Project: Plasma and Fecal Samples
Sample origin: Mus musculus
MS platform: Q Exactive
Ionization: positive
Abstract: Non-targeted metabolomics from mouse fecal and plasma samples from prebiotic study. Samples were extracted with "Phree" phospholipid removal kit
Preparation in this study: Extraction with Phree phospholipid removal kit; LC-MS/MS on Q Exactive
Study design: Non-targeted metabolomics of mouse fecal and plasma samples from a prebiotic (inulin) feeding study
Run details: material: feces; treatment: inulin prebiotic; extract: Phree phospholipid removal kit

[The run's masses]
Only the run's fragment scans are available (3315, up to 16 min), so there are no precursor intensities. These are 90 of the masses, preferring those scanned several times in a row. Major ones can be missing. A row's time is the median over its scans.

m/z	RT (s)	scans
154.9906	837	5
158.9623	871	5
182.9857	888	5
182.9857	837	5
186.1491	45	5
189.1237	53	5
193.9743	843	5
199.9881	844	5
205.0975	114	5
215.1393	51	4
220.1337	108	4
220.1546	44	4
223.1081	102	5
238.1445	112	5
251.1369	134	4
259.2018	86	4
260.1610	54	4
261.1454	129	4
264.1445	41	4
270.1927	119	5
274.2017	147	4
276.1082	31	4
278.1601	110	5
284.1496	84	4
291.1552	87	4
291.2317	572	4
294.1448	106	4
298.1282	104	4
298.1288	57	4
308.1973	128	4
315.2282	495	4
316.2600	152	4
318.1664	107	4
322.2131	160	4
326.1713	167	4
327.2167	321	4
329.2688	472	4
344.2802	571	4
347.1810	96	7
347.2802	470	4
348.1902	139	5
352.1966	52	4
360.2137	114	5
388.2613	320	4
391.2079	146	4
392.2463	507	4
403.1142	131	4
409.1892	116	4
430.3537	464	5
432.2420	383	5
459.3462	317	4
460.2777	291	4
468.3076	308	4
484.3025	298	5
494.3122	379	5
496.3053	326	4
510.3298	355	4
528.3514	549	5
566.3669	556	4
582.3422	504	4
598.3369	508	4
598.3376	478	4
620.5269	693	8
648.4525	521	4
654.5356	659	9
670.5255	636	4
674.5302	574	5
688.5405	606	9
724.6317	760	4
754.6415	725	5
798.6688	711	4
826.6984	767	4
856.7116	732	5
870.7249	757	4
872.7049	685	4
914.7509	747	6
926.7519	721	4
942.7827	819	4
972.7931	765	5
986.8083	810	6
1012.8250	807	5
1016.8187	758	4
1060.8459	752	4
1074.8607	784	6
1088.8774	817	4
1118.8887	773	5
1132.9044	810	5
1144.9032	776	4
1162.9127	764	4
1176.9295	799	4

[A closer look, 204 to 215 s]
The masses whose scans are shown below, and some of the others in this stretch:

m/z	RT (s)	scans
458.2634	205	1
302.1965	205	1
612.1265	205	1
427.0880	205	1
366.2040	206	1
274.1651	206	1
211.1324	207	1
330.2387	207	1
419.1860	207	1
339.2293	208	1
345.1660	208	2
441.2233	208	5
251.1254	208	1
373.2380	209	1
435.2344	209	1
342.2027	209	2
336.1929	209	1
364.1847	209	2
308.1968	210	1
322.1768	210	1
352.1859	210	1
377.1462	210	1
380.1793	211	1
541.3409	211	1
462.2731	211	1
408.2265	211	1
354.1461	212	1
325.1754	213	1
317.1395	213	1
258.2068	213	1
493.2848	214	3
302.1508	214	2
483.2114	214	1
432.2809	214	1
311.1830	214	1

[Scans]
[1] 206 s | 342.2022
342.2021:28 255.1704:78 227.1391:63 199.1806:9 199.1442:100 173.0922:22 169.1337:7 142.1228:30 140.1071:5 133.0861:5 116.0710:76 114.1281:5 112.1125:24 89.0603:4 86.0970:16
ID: C16H28N3O5+; most likely C16H27N3O5 as [M+H]+. No structure assigned.
Peak formulas, by exact mass: 86.0970 C5H12N+; 89.0603 C4H9O2+; 112.1125 C7H14N+; 114.1281 C7H16N+; 116.0710 C5H10NO2+; 133.0861 C6H13O3+; 140.1071 C8H14NO+; 142.1228 C8H16NO+; 169.1337 C9H17N2O+; 173.0922 C7H13N2O3+; 199.1442 C10H19N2O2+; 199.1806 C11H23N2O+; 227.1391 C11H19N2O3+; 255.1704 C13H23N2O3+ (loss of C3H5NO2); 342.2021 C16H28N3O5+ (precursor)

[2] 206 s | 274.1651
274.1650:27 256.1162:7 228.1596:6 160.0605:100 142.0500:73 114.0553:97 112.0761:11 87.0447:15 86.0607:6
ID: C13H24NO5+; most likely C13H23NO5 as [M+H]+. No structure assigned. Likely class: Carboxylic acids and derivatives.
Chance of each structure for C13H23NO5 [M+H]+: CCCCCC(=O)CC(NCCCC(=O)O)C(=O)O (in silico): 0.21; none of these: 0.79
Peak formulas, by exact mass: 86.0607 C4H8NO+; 87.0447 C4H7O2+; 112.0761 C6H10NO+; 114.0553 C5H8NO2+; 142.0500 C6H8NO3+; 160.0605 C6H10NO4+; 228.1596 C12H22NO3+ (loss of CH2O2); 274.1650 C13H24NO5+ (precursor)

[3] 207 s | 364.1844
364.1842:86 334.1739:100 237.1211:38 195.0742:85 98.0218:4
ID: Comes out with scan 1, and together they fit one molecule, C16H27N3O5, as [M+H]+ there and [M+Na]+ here. So this ion is probably C16H27N3NaO5+.
Peak formulas, by exact mass: 98.0218 C2H5NNaO2+; 195.0742 C7H12N2NaO3+; 237.1211 C10H18N2NaO3+; 334.1739 C15H25N3NaO4+ (loss of CH2O); 364.1842 C16H27N3NaO5+ (precursor)

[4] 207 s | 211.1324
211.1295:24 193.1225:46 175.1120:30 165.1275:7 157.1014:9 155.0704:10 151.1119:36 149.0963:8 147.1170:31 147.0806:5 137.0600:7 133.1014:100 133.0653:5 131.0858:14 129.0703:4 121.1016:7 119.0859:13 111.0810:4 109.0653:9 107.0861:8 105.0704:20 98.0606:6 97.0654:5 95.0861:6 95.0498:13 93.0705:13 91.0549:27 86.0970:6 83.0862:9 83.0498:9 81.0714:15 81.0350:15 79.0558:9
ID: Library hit: Jasmonic acid; C12H18O3; [M+H]+; CCC=CCC1C(=O)CCC1CC(=O)O. Compound class: Lipids and lipid-like molecules > Fatty Acyls.
Peak formulas, by exact mass: 83.0498 C5H7O+; 83.0862 C6H11+; 91.0549 C7H7+; 93.0705 C7H9+; 95.0498 C6H7O+; 95.0861 C7H11+; 97.0654 C6H9O+; 105.0704 C8H9+; 107.0861 C8H11+; 109.0653 C7H9O+; 119.0859 C9H11+ (loss of C3H8O3); 121.1016 C9H13+ (loss of C3H6O3); 131.0858 C10H11+; 133.1014 C10H13+ (loss of C2H6O3); 137.0600 C8H9O2+ (loss of C4H10O); 147.1170 C11H15+ (loss of CH2O2 + H2O); 149.0963 C10H13O+ (loss of C2H6O2); 151.1119 C10H15O+ (*C1CCC(=O)C1CC=CCC); 155.0704 C8H11O3+ (*CC1C(=O)CCC1CC(=O)O); 157.1014 C12H13+ (loss of 3 H2O); 165.1275 C11H17O+ (loss of CH2O2); 175.1120 C12H15O+ (loss of 2 H2O); 193.1225 C12H17O2+ (loss of H2O)

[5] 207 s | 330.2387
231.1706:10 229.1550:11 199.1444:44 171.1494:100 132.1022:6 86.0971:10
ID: C16H32N3O4+; most likely C16H31N3O4 as [M+H]+. No structure assigned.
Chance of each structure for C16H31N3O4 [M+H]+: Val-Val-Ile, CCC(C)C(NC(=O)C(NC(=O)C(N)C(C)C)C(C)C)C(=O)O: 0.25; Val-Val-Leu, CC(C)CC(NC(=O)C(NC(=O)C(N)C(C)C)C(C)C)C(=O)O: 0.16; none of these: 0.59
Peak formulas, by exact mass: 86.0971 C5H12N+; 132.1022 C6H14NO2+; 171.1494 C9H19N2O+; 199.1444 C10H19N2O2+; 229.1550 C11H21N2O3+; 231.1706 C11H23N2O3+ (loss of C5H9NO)

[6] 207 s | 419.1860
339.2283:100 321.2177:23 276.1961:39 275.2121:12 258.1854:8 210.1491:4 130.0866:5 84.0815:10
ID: Low-mass fragments fit 84.0815 C5H10N+. Formula candidates: C18H31N2O7S+, score 0.15. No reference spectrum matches.

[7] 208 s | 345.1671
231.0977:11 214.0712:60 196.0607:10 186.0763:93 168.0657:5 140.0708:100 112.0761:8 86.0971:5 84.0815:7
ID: Formula candidates: C15H25N2O7+, score 0.54. If right, neutral C15H24N2O7, [M+H]+. Assuming C15H25N2O7+: assigned product ions: 231.0977 C9H15N2O5+, 214.0712 C9H12NO5+, 196.0607 C9H10NO4+, 186.0763 C8H12NO4+, 168.0657 C8H10NO3+, 140.0708 C7H10NO2+, 112.0761 C6H10NO+, 86.0971 C5H12N+, 84.0815 C5H10N+. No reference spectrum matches.

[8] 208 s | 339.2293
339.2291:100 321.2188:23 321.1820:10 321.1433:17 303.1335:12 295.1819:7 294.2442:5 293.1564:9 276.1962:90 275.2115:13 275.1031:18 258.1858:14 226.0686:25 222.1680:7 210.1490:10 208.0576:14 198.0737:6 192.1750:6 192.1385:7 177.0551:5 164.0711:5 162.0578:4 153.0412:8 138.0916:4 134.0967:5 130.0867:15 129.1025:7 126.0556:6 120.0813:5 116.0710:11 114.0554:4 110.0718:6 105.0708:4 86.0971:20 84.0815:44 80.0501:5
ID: Tentative composition C18H31N2O4+.
Peak formulas, by exact mass: 80.0501 C5H6N+; 84.0815 C5H10N+; 86.0971 C5H12N+; 105.0708 C8H9+; 114.0554 C5H8NO2+; 116.0710 C5H10NO2+; 120.0813 C8H10N+; 126.0556 C6H8NO2+; 129.1025 C6H13N2O+; 130.0867 C6H12NO2+; 134.0967 C9H12N+; 138.0916 C8H12NO+; 164.0711 C9H10NO2+; 177.0551 C10H9O3+; 192.1385 C12H18NO+; 192.1750 C13H22N+; 210.1490 C12H20NO2+; 258.1858 C17H24NO+; 275.2115 C17H27N2O+ (loss of CH2O2 + H2O); 276.1962 C17H26NO2+ (loss of CH5NO2); 321.2188 C18H29N2O3+ (loss of H2O); 339.2291 C18H31N2O4+ (precursor)

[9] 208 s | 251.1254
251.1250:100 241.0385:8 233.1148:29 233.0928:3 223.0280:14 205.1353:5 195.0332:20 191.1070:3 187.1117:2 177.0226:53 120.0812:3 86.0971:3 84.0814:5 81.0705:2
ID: C12H20NaO4+; most likely C12H20O4 as [M+Na]+. No structure assigned.

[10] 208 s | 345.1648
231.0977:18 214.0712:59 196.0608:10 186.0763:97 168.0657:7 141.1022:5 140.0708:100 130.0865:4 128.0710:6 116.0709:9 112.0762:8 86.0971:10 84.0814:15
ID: Formula candidates: C15H25N2O7+, score 0.78. If right, neutral C15H24N2O7, [M+H]+. Assuming C15H25N2O7+: fragments: 231.0977 C9H15N2O5+, 214.0712 C9H12NO5+, 196.0608 C9H10NO4+, 186.0763 C8H12NO4+, 168.0657 C8H10NO3+, 141.1022 C7H13N2O+, 140.0708 C7H10NO2+, 130.0865 C6H12NO2+, 128.0710 C6H10NO2+, 116.0709 C5H10NO2+, 112.0762 C6H10NO+, 86.0971 C5H12N+, 84.0814 C5H10N+. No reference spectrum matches.

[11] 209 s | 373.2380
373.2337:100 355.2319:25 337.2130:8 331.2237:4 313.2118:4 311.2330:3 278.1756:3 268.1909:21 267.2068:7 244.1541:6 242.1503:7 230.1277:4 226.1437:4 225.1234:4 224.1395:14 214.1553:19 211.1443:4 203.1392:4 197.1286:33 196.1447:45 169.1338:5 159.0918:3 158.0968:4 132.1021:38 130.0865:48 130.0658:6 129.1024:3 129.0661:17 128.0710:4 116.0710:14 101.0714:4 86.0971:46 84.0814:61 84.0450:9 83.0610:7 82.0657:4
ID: Low-mass fragments fit 169.1338 C9H17N2O+, 159.0918 C10H11N2+, 158.0968 C11H12N+, 132.1021 C6H14NO2+, 130.0865 C6H12NO2+, 130.0658 C9H8N+, 129.1024 C6H13N2O+, 129.0661 C5H9N2O2+, 128.0710 C6H10NO2+, 116.0710 C5H10NO2+, 101.0714 C4H9N2O+, 86.0971 C5H12N+, 84.0814 C5H10N+, 84.0450 C4H6NO+, 83.0610 C4H7N2+, 82.0657 C5H8N+. Often a marker: 86.0971 (leucine or isoleucine immonium), 84.0814 (lysine or pipecolate immonium), 84.0450 (glutamate or glutamine fragment); isomers are possible. No formula scored well. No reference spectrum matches.

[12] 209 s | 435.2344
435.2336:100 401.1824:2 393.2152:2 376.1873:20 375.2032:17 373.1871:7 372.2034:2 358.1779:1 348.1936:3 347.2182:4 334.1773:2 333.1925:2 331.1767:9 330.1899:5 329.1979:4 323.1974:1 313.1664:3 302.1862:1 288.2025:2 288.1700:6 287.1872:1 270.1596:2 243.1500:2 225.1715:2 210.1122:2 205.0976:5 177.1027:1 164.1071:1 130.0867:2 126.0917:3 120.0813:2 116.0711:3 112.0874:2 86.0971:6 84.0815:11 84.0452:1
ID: Low-mass fragments fit 130.0867 C6H12NO2+, 126.0917 C7H12NO+, 120.0813 C8H10N+, 116.0711 C5H10NO2+, 112.0874 C5H10N3+, 86.0971 C5H12N+, 84.0815 C5H10N+, 84.0452 C4H6NO+. Often a marker: 86.0971 (leucine or isoleucine immonium), 84.0815 (lysine or pipecolate immonium); isomers are possible. No formula scored well. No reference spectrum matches.

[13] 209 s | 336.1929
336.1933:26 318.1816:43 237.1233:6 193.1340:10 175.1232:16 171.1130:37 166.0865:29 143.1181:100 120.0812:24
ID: C17H26N3O4+; most likely C17H25N3O4 as [M+H]+. No structure assigned.
Chance of each structure for C17H25N3O4 [M+H]+: Gly-Leu-Phe, CC(C)CC(NC(=O)CN)C(=O)NC(Cc1ccccc1)C(=O)O: 0.10; Leu-Gly-Phe, CC(C)CC(N)C(=O)NCC(=O)NC(Cc1ccccc1)C(=O)O: 0.05; Val-Ala-Phe, CC(NC(=O)C(N)C(C)C)C(=O)NC(Cc1ccccc1)C(=O)O: 0.04; none of these: 0.81
Peak formulas, by exact mass: 120.0812 C8H10N+; 143.1181 C7H15N2O+; 166.0865 C9H12NO2+; 171.1130 C8H15N2O2+; 175.1232 C11H15N2+; 193.1340 C11H17N2O+; 237.1233 C12H17N2O3+ (loss of C5H9NO); 318.1816 C17H24N3O3+ (loss of H2O); 336.1933 C17H26N3O4+ (precursor)

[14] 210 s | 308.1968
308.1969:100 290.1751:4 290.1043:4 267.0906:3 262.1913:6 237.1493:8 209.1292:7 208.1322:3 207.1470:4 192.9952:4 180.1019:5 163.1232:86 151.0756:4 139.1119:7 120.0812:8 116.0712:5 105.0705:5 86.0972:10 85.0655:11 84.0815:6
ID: C16H26N3O3+; most likely C16H25N3O3 as [M+H]+. No structure assigned. Likely class: Carboxylic acids and derivatives.
Peak formulas, by exact mass: 84.0815 C5H10N+; 85.0655 C5H9O+; 86.0972 C5H12N+; 105.0705 C8H9+; 116.0712 C5H10NO2+; 120.0812 C8H10N+; 139.1119 C9H15O+; 151.0756 C9H11O2+; 163.1232 C10H15N2+; 180.1019 C10H14NO2+; 209.1292 C11H17N2O2+ (loss of C5H9NO); 237.1493 C14H21O3+ (loss of C2H5N3); 262.1913 C15H24N3O+ (loss of CH2O2); 308.1969 C16H26N3O3+ (precursor)

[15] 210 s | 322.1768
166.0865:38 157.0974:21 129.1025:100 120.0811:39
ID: C16H24N3O4+; most likely C16H23N3O4 as [M+H]+. No structure assigned.
Peak formulas, by exact mass: 120.0811 C8H10N+; 129.1025 C6H13N2O+; 157.0974 C7H13N2O2+; 166.0865 C9H12NO2+

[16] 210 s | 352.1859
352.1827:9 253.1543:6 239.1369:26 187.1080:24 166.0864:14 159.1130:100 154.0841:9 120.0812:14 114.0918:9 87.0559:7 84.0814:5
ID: C17H26N3O5+; most likely C17H25N3O5 as [M+H]+. No structure assigned. Likely class: Polypeptides.
Chance of each structure for C17H25N3O5 [M+H]+: Ser-Val-Phe, CC(C)C(NC(=O)C(N)CO)C(=O)NC(Cc1ccccc1)C(=O)O: 0.24; Val-Ser-Phe, CC(C)C(N)C(=O)NC(CO)C(=O)NC(Cc1ccccc1)C(=O)O: 0.04; none of these: 0.72
Peak formulas, by exact mass: 84.0814 C5H10N+; 87.0559 C3H7N2O+; 114.0918 C6H12NO+; 120.0812 C8H10N+; 159.1130 C7H15N2O2+; 166.0864 C9H12NO2+; 187.1080 C8H15N2O3+; 253.1543 C13H21N2O3+ (loss of C4H5NO2)

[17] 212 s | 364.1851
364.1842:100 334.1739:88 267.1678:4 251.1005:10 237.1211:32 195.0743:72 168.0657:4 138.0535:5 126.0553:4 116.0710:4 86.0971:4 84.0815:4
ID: Appears at about the same time as scan 1, and together they fit one molecule, C16H27N3O5, as [M+H]+ there and [M+Na]+ here. The ion is then C16H27N3NaO5+.
Peak formulas, by exact mass: 84.0815 C5H10N+; 86.0971 C5H12N+; 116.0710 C5H10NO2+; 126.0553 C6H8NO2+; 138.0535 C5H9NNaO2+; 168.0657 C8H10NO3+; 195.0743 C7H12N2NaO3+; 237.1211 C10H18N2NaO3+; 251.1005 C10H16N2NaO4+; 267.1678 C12H24N2NaO3+ (loss of C4H3NO2); 334.1739 C15H25N3NaO4+ (loss of CH2O); 364.1842 C16H27N3NaO5+ (precursor)

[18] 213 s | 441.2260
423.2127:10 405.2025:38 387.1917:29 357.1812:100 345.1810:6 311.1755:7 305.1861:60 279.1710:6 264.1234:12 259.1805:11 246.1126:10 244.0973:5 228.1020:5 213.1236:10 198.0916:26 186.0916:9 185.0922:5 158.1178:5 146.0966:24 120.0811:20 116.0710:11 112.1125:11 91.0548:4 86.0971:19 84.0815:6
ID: C21H33N2O8+; most likely C21H32N2O8 as [M+H]+. No structure assigned. Likely class: Carboxylic acids and derivatives.
Peak formulas, by exact mass: 84.0815 C5H10N+; 86.0971 C5H12N+; 91.0548 C7H7+; 112.1125 C7H14N+; 116.0710 C5H10NO2+; 120.0811 C8H10N+; 146.0966 C10H12N+; 158.1178 C8H16NO2+; 185.0922 C8H13N2O3+; 186.0916 C12H12NO+; 198.0916 C13H12NO+; 213.1236 C10H17N2O3+; 228.1020 C14H14NO2+; 246.1126 C14H16NO3+; 259.1805 C16H23N2O+; 264.1234 C14H18NO4+; 279.1710 C15H23N2O3+; 305.1861 C17H25N2O3+; 311.1755 C19H23N2O2+; 345.1810 C19H25N2O4+; 357.1812 C20H25N2O4+; 387.1917 C21H27N2O5+ (loss of 3 H2O); 405.2025 C21H29N2O6+ (loss of 2 H2O); 423.2127 C21H31N2O7+ (loss of H2O)

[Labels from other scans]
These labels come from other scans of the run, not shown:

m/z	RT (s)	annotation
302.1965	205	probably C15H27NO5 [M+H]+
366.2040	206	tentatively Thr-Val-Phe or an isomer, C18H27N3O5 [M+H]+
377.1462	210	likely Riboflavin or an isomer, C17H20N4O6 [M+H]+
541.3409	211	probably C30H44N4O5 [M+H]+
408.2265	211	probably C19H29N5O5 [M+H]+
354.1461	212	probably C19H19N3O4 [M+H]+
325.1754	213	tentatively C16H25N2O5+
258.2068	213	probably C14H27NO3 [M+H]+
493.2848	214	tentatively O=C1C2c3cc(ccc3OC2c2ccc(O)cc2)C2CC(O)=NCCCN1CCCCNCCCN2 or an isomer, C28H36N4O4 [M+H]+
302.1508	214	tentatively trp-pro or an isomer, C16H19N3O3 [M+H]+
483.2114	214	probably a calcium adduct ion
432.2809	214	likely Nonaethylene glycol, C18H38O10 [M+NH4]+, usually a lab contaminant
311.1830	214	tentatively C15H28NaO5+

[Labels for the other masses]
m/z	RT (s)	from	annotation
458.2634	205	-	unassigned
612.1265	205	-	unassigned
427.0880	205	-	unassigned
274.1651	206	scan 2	probably C13H23NO5 [M+H]+
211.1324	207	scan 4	putatively Jasmonic acid, C12H18O3 [M+H]+
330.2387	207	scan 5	probably C16H31N3O4 [M+H]+
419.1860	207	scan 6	unassigned
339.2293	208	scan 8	tentatively C18H31N2O4+
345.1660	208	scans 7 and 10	unassigned
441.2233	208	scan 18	probably C21H32N2O8 [M+H]+
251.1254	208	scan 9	probably C12H20O4 [M+Na]+
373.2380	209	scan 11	unassigned
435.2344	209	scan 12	unassigned
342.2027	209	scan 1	probably C16H27N3O5 [M+H]+
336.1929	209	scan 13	probably C17H25N3O4 [M+H]+
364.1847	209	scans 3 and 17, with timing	probably [M+Na]+ of the molecule that gives 342.2027 (C16H27N3O5)
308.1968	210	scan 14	probably C16H25N3O3 [M+H]+
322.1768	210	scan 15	probably C16H23N3O4 [M+H]+
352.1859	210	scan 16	probably C17H25N3O5 [M+H]+
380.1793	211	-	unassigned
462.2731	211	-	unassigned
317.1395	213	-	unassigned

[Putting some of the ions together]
- At 209 s, 2 masses probably come from one molecule, C16H27N3O5: 342.2027 [M+H]+ and 364.1847 [M+Na]+.